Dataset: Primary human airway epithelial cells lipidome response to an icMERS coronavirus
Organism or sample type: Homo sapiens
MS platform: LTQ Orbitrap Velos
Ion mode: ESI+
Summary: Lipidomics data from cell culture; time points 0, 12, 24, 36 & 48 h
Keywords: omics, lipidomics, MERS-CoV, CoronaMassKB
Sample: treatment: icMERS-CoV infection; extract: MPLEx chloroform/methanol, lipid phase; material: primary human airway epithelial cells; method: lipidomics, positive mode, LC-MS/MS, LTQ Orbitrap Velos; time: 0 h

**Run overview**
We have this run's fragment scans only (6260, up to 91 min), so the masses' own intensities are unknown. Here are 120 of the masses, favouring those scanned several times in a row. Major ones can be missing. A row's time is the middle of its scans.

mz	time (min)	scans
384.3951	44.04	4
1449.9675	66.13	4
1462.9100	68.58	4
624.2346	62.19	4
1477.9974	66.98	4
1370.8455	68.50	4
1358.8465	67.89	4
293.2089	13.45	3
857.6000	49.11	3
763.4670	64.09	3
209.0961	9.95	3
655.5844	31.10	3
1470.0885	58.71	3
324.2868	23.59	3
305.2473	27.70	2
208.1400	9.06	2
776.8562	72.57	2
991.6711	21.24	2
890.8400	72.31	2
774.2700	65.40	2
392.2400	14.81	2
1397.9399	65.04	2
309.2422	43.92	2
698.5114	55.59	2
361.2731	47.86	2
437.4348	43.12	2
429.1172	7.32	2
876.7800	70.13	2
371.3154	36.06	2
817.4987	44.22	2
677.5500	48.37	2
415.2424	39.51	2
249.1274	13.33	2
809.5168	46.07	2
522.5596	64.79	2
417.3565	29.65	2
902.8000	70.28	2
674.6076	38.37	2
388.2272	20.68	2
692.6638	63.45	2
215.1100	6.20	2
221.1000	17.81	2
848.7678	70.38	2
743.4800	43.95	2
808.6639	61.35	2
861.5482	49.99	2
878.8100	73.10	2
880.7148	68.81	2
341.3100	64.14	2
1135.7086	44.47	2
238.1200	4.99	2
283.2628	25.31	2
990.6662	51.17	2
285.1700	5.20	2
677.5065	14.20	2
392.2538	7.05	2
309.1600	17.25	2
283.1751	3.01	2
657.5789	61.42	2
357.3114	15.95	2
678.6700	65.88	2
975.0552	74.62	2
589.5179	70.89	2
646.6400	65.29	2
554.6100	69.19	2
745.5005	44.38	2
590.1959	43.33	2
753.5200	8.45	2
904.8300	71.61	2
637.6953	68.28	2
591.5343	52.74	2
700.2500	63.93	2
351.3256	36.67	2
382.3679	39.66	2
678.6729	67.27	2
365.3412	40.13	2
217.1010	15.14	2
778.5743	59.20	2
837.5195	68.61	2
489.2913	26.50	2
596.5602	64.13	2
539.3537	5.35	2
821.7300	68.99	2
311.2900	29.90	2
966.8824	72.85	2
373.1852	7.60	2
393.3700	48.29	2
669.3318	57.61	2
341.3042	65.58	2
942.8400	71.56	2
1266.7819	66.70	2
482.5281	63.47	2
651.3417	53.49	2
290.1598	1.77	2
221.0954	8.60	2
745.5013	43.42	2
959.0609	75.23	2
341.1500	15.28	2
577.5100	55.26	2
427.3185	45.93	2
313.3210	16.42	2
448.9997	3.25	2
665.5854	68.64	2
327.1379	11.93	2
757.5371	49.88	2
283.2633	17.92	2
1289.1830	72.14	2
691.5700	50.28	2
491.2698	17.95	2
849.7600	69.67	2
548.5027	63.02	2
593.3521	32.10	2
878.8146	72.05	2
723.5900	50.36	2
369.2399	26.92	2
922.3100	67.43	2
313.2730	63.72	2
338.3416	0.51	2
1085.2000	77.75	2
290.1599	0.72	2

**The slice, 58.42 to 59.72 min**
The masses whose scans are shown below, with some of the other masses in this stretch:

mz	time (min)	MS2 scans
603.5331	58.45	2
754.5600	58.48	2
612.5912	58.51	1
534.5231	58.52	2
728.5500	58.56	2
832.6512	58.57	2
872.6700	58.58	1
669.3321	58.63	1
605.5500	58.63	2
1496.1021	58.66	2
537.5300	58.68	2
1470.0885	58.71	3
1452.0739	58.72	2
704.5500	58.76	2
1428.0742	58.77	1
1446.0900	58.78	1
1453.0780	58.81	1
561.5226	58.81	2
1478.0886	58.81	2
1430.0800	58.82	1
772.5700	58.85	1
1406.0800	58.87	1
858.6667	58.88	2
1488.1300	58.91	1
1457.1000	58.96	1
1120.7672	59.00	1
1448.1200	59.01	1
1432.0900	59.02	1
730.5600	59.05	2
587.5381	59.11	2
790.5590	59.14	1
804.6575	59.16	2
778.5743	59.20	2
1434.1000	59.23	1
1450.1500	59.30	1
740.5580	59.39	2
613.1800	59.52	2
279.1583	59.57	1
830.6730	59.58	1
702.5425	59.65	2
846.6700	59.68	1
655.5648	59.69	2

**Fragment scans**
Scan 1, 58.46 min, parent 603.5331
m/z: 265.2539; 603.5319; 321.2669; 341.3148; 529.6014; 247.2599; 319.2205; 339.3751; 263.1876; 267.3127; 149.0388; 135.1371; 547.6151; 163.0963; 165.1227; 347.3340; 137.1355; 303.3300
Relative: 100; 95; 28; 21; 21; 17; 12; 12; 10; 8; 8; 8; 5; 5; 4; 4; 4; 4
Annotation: Ion formula probably C39H71O4+.

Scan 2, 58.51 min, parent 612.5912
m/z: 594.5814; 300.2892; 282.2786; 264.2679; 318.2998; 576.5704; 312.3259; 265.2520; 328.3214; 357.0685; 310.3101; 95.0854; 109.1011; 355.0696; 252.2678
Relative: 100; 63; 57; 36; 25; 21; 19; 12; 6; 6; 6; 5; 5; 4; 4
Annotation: Ion C38H78NO4+, likely [M+H]+ of C38H77NO4; structure open. Likely class: Sphingolipids.
Fragment ions:
594.5814 C38H76NO3+
576.5704 C38H74NO2+
328.3214 C20H42NO2+
318.2998 C18H40NO3+
312.3259 C20H42NO+
310.3101 C20H40NO+
300.2892 C18H38NO2+
282.2786 C18H36NO+
265.2520 C18H33O+
264.2679 C18H34N+
252.2678 C17H34N+
109.1011 C8H13+
95.0854 C7H11+

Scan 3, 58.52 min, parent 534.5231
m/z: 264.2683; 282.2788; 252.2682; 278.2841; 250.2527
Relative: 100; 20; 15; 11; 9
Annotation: Lipid: Cer 18:1;O2/17:0 (C35H69NO3, [M+H-H2O]+).
Fragment ions:
282.2788 C18H36NO+
278.2841 C19H36N+
264.2683 C18H34N+
252.2682 C17H34N+
250.2527 C17H32N+

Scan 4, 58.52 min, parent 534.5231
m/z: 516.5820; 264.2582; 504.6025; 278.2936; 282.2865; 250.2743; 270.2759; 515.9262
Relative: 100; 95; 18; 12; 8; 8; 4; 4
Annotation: Ion formula C35H68NO2+; adduct and structure open. A better scan would help confirm this. Some main peaks are unassigned, so the spectrum may be mixed.

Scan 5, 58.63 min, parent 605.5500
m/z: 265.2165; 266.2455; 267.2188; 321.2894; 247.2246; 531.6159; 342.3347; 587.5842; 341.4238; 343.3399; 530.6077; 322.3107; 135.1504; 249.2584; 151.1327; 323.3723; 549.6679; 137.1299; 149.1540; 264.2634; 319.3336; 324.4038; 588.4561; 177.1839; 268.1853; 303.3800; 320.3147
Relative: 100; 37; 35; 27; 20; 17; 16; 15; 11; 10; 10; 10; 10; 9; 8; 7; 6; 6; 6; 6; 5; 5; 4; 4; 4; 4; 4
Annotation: Ion formula probably C39H73O4+.

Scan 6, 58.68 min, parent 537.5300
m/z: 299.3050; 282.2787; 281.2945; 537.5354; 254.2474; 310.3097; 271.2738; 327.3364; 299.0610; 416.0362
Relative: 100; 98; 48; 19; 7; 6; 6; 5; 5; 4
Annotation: [M+H]+ of C34H68N2O2; probably N-[2-(hexadecanoylamino)ethyl]hexadecanamide, CCCCCCCCCCCCCCCC(=O)NCCNC(=O)CCCCCCCCCCCCCCC or a near isomer. Likely class: Fatty Acyls.
Fragment ions:
537.5354 C34H69N2O2+ (precursor)
327.3364 C20H43N2O+
310.3097 C20H40NO+
299.3050 C18H39N2O+
282.2787 C18H36NO+
281.2945 C18H37N2+
271.2738 C16H35N2O+
254.2474 C16H32NO+

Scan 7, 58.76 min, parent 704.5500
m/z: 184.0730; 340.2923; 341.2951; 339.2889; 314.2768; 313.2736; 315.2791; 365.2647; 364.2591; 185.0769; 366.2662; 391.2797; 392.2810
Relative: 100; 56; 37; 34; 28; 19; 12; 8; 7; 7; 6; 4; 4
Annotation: Ion formula probably C39H77NO7P+. What was isolated is the M+2 isotope of that ion.

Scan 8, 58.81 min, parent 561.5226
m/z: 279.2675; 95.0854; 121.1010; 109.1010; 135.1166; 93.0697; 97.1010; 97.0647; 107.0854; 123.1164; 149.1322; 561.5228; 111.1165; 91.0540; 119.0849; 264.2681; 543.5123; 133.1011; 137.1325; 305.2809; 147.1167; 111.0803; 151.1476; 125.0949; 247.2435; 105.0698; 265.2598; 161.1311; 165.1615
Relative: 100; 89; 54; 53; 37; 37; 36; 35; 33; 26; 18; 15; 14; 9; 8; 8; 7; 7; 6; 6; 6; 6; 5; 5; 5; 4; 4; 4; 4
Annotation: Ion formula probably C37H69O3+.
Fragment ions:
561.5228 C37H69O3+ (precursor)
543.5123 C37H67O2+
279.2675 C19H35O+
151.1476 C11H19+
149.1322 C11H17+
147.1167 C11H15+
137.1325 C10H17+
135.1166 C10H15+
133.1011 C10H13+
125.0949 C8H13O+
123.1164 C9H15+
121.1010 C9H13+
119.0849 C9H11+
111.1165 C8H15+
111.0803 C7H11O+
109.1010 C8H13+
107.0854 C8H11+
105.0698 C8H9+
97.1010 C7H13+
97.0647 C6H9O+
95.0854 C7H11+
93.0697 C7H9+
91.0540 C7H7+

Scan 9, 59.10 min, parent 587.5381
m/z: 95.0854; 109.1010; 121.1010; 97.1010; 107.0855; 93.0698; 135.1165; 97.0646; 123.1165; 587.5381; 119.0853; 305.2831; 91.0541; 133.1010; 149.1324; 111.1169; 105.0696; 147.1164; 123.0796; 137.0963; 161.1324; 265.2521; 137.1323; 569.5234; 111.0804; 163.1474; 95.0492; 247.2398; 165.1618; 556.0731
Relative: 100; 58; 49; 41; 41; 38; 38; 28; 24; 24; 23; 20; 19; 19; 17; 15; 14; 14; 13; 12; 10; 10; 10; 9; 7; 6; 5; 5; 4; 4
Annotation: Ion formula probably C39H71O3+.
Fragment ions:
587.5381 C39H71O3+ (precursor)
305.2831 C21H37O+
265.2521 C18H33O+
163.1474 C12H19+
161.1324 C12H17+
149.1324 C11H17+
147.1164 C11H15+
137.1323 C10H17+
137.0963 C9H13O+
135.1165 C10H15+
133.1010 C10H13+
123.1165 C9H15+
123.0796 C8H11O+
121.1010 C9H13+
119.0853 C9H11+
111.1169 C8H15+
111.0804 C7H11O+
109.1010 C8H13+
107.0855 C8H11+
105.0696 C8H9+
97.1010 C7H13+
97.0646 C6H9O+
95.0854 C7H11+
95.0492 C6H7O+
93.0698 C7H9+
91.0541 C7H7+

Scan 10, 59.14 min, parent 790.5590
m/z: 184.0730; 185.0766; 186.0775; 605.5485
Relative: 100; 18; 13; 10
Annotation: Ion C42H81NO10P+, likely [M+H]+ of C42H80NO10P; structure open. Likely class: Glycerophospholipids.
Fragment ions:
605.5485 C39H73O4+
184.0730 C5H15NO4P+

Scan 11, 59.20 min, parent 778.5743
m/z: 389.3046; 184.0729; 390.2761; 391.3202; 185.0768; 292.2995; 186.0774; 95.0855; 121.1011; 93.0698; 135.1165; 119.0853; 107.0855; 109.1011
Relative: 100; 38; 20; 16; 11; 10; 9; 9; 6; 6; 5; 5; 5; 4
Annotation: Ion formula C45H81NO7P+; adduct and structure open. Likely class: Glycerophospholipids.
Fragment ions:
391.3202 C25H43O3+
389.3046 C25H41O3+
292.2995 C20H38N+
184.0729 C5H15NO4P+
135.1165 C10H15+
121.1011 C9H13+
119.0853 C9H11+
109.1011 C8H13+
107.0855 C8H11+
95.0855 C7H11+
93.0698 C7H9+

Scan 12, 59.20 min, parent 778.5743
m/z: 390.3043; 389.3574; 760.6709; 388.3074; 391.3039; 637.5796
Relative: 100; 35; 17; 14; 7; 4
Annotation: Ion formula C45H81NO7P+; adduct and structure open. Likely class: Glycerophospholipids. A better scan would help confirm this.

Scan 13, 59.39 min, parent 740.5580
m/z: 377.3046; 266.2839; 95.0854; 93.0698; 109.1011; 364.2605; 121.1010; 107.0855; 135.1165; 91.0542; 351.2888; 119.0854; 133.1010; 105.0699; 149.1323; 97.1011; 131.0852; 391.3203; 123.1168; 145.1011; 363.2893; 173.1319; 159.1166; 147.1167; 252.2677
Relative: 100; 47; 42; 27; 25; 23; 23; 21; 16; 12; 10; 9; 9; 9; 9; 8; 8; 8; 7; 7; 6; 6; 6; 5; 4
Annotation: Ion formula C42H79NO7P+; adduct and structure open. Likely class: Glycerophospholipids.
Fragment ions:
391.3203 C25H43O3+
377.3046 C24H41O3+
363.2893 C23H39O3+
351.2888 C22H39O3+
266.2839 C18H36N+
252.2677 C17H34N+
173.1319 C13H17+
159.1166 C12H15+
149.1323 C11H17+
147.1167 C11H15+
145.1011 C11H13+
135.1165 C10H15+
133.1010 C10H13+
131.0852 C10H11+
123.1168 C9H15+
121.1010 C9H13+
119.0854 C9H11+
109.1011 C8H13+
107.0855 C8H11+
105.0699 C8H9+
97.1011 C7H13+
95.0854 C7H11+
93.0698 C7H9+
91.0542 C7H7+

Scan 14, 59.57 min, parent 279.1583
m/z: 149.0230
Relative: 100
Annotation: Ion C16H23O4+, likely [M+H]+ of C16H22O4; structure open. Likely class: Benzene and substituted derivatives.
Fragment ions:
149.0230 C8H5O3+

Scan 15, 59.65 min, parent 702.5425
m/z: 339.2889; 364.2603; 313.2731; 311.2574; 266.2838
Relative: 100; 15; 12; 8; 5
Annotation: Ion C39H77NO7P+, likely [M+H]+ of C39H76NO7P; structure open. Likely class: Glycerophospholipids.
Fragment ions:
364.2603 C18H39NO4P+
339.2889 C21H39O3+
313.2731 C19H37O3+
311.2574 C19H35O3+
266.2838 C18H36N+

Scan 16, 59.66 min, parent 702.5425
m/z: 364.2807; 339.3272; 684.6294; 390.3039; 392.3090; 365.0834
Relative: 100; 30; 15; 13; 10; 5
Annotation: Ion formula C39H77NO7P+; adduct and structure open. A better scan would help confirm this.

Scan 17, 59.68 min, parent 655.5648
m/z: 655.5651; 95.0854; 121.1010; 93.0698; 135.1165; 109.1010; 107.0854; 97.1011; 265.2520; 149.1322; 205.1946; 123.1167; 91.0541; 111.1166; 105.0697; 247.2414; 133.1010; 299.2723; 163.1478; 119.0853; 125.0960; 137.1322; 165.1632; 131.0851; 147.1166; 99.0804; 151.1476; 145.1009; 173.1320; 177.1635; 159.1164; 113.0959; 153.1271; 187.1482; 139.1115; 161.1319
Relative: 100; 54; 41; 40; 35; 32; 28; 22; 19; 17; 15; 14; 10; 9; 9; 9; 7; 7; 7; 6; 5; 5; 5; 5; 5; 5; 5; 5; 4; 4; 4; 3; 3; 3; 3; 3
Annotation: Ion C43H75O4+, likely [M+H-H2O]+ of C43H76O5; structure open.
Fragment ions:
655.5651 C43H75O4+ (precursor)
299.2723 C22H35+
265.2520 C18H33O+
247.2414 C18H31+
205.1946 C15H25+
187.1482 C14H19+
177.1635 C13H21+
173.1320 C13H17+
165.1632 C12H21+
163.1478 C12H19+
161.1319 C12H17+
159.1164 C12H15+
153.1271 C10H17O+
151.1476 C11H19+
149.1322 C11H17+
147.1166 C11H15+
145.1009 C11H13+
139.1115 C9H15O+
137.1322 C10H17+
135.1165 C10H15+
133.1010 C10H13+
131.0851 C10H11+
125.0960 C8H13O+
123.1167 C9H15+
121.1010 C9H13+
119.0853 C9H11+
113.0959 C7H13O+
111.1166 C8H15+
109.1010 C8H13+
107.0854 C8H11+
105.0697 C8H9+
99.0804 C6H11O+
97.1011 C7H13+
95.0854 C7H11+
93.0698 C7H9+
91.0541 C7H7+

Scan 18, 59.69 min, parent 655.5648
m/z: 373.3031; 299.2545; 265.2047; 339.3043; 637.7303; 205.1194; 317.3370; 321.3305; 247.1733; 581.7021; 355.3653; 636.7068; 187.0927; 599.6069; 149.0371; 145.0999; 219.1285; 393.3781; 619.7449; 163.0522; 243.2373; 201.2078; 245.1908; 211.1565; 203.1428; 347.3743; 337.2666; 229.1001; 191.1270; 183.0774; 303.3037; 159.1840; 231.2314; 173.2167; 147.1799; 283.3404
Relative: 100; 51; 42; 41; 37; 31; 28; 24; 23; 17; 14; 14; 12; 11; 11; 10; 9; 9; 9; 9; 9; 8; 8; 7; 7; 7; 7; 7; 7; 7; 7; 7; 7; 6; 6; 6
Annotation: Ion formula probably C43H75O4+. A better scan would help confirm this. Some main peaks are unassigned, so the spectrum may be mixed.

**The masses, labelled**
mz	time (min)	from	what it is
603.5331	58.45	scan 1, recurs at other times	tentatively C39H71O4+ (perhaps background, or a peak's tail)
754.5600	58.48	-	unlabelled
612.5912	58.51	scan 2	probably C38H77NO4 [M+H]+
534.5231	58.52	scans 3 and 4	Cer 18:1;O2/17:0, C35H69NO3 [M+H-H2O]+
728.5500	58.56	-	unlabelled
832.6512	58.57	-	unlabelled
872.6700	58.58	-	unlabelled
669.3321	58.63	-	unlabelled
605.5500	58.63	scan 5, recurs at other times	tentatively C39H73O4+ (perhaps background, or a peak's tail)
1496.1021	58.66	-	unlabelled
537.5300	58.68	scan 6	likely N-[2-(hexadecanoylamino)ethyl]hexadecanamide or an isomer, C34H68N2O2 [M+H]+, usually a lab contaminant
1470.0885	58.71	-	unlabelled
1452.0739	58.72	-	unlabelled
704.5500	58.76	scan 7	perhaps an isotope peak of C39H77NO7P+
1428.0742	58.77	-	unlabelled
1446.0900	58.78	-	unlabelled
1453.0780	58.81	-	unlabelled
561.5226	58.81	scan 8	tentatively C37H69O3+
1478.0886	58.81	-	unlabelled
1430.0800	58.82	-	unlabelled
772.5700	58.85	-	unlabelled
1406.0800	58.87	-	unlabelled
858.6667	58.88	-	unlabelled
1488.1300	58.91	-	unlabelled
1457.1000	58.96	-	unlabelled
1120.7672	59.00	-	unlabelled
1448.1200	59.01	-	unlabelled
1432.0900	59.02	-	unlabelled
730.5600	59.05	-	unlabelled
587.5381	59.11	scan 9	tentatively C39H71O3+
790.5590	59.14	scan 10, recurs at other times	probably C42H80NO10P [M+H]+ (perhaps background, or a peak's tail)
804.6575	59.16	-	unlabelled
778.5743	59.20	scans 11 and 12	C45H81NO7P+
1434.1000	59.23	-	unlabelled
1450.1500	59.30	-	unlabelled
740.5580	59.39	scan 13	C42H79NO7P+
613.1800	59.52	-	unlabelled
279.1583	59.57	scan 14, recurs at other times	probably C16H22O4 [M+H]+ (perhaps background, or a peak's tail)
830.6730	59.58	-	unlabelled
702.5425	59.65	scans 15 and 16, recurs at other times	probably C39H76NO7P [M+H]+ (perhaps background, or a peak's tail)
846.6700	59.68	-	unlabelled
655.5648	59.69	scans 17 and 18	probably C43H76O5 [M+H-H2O]+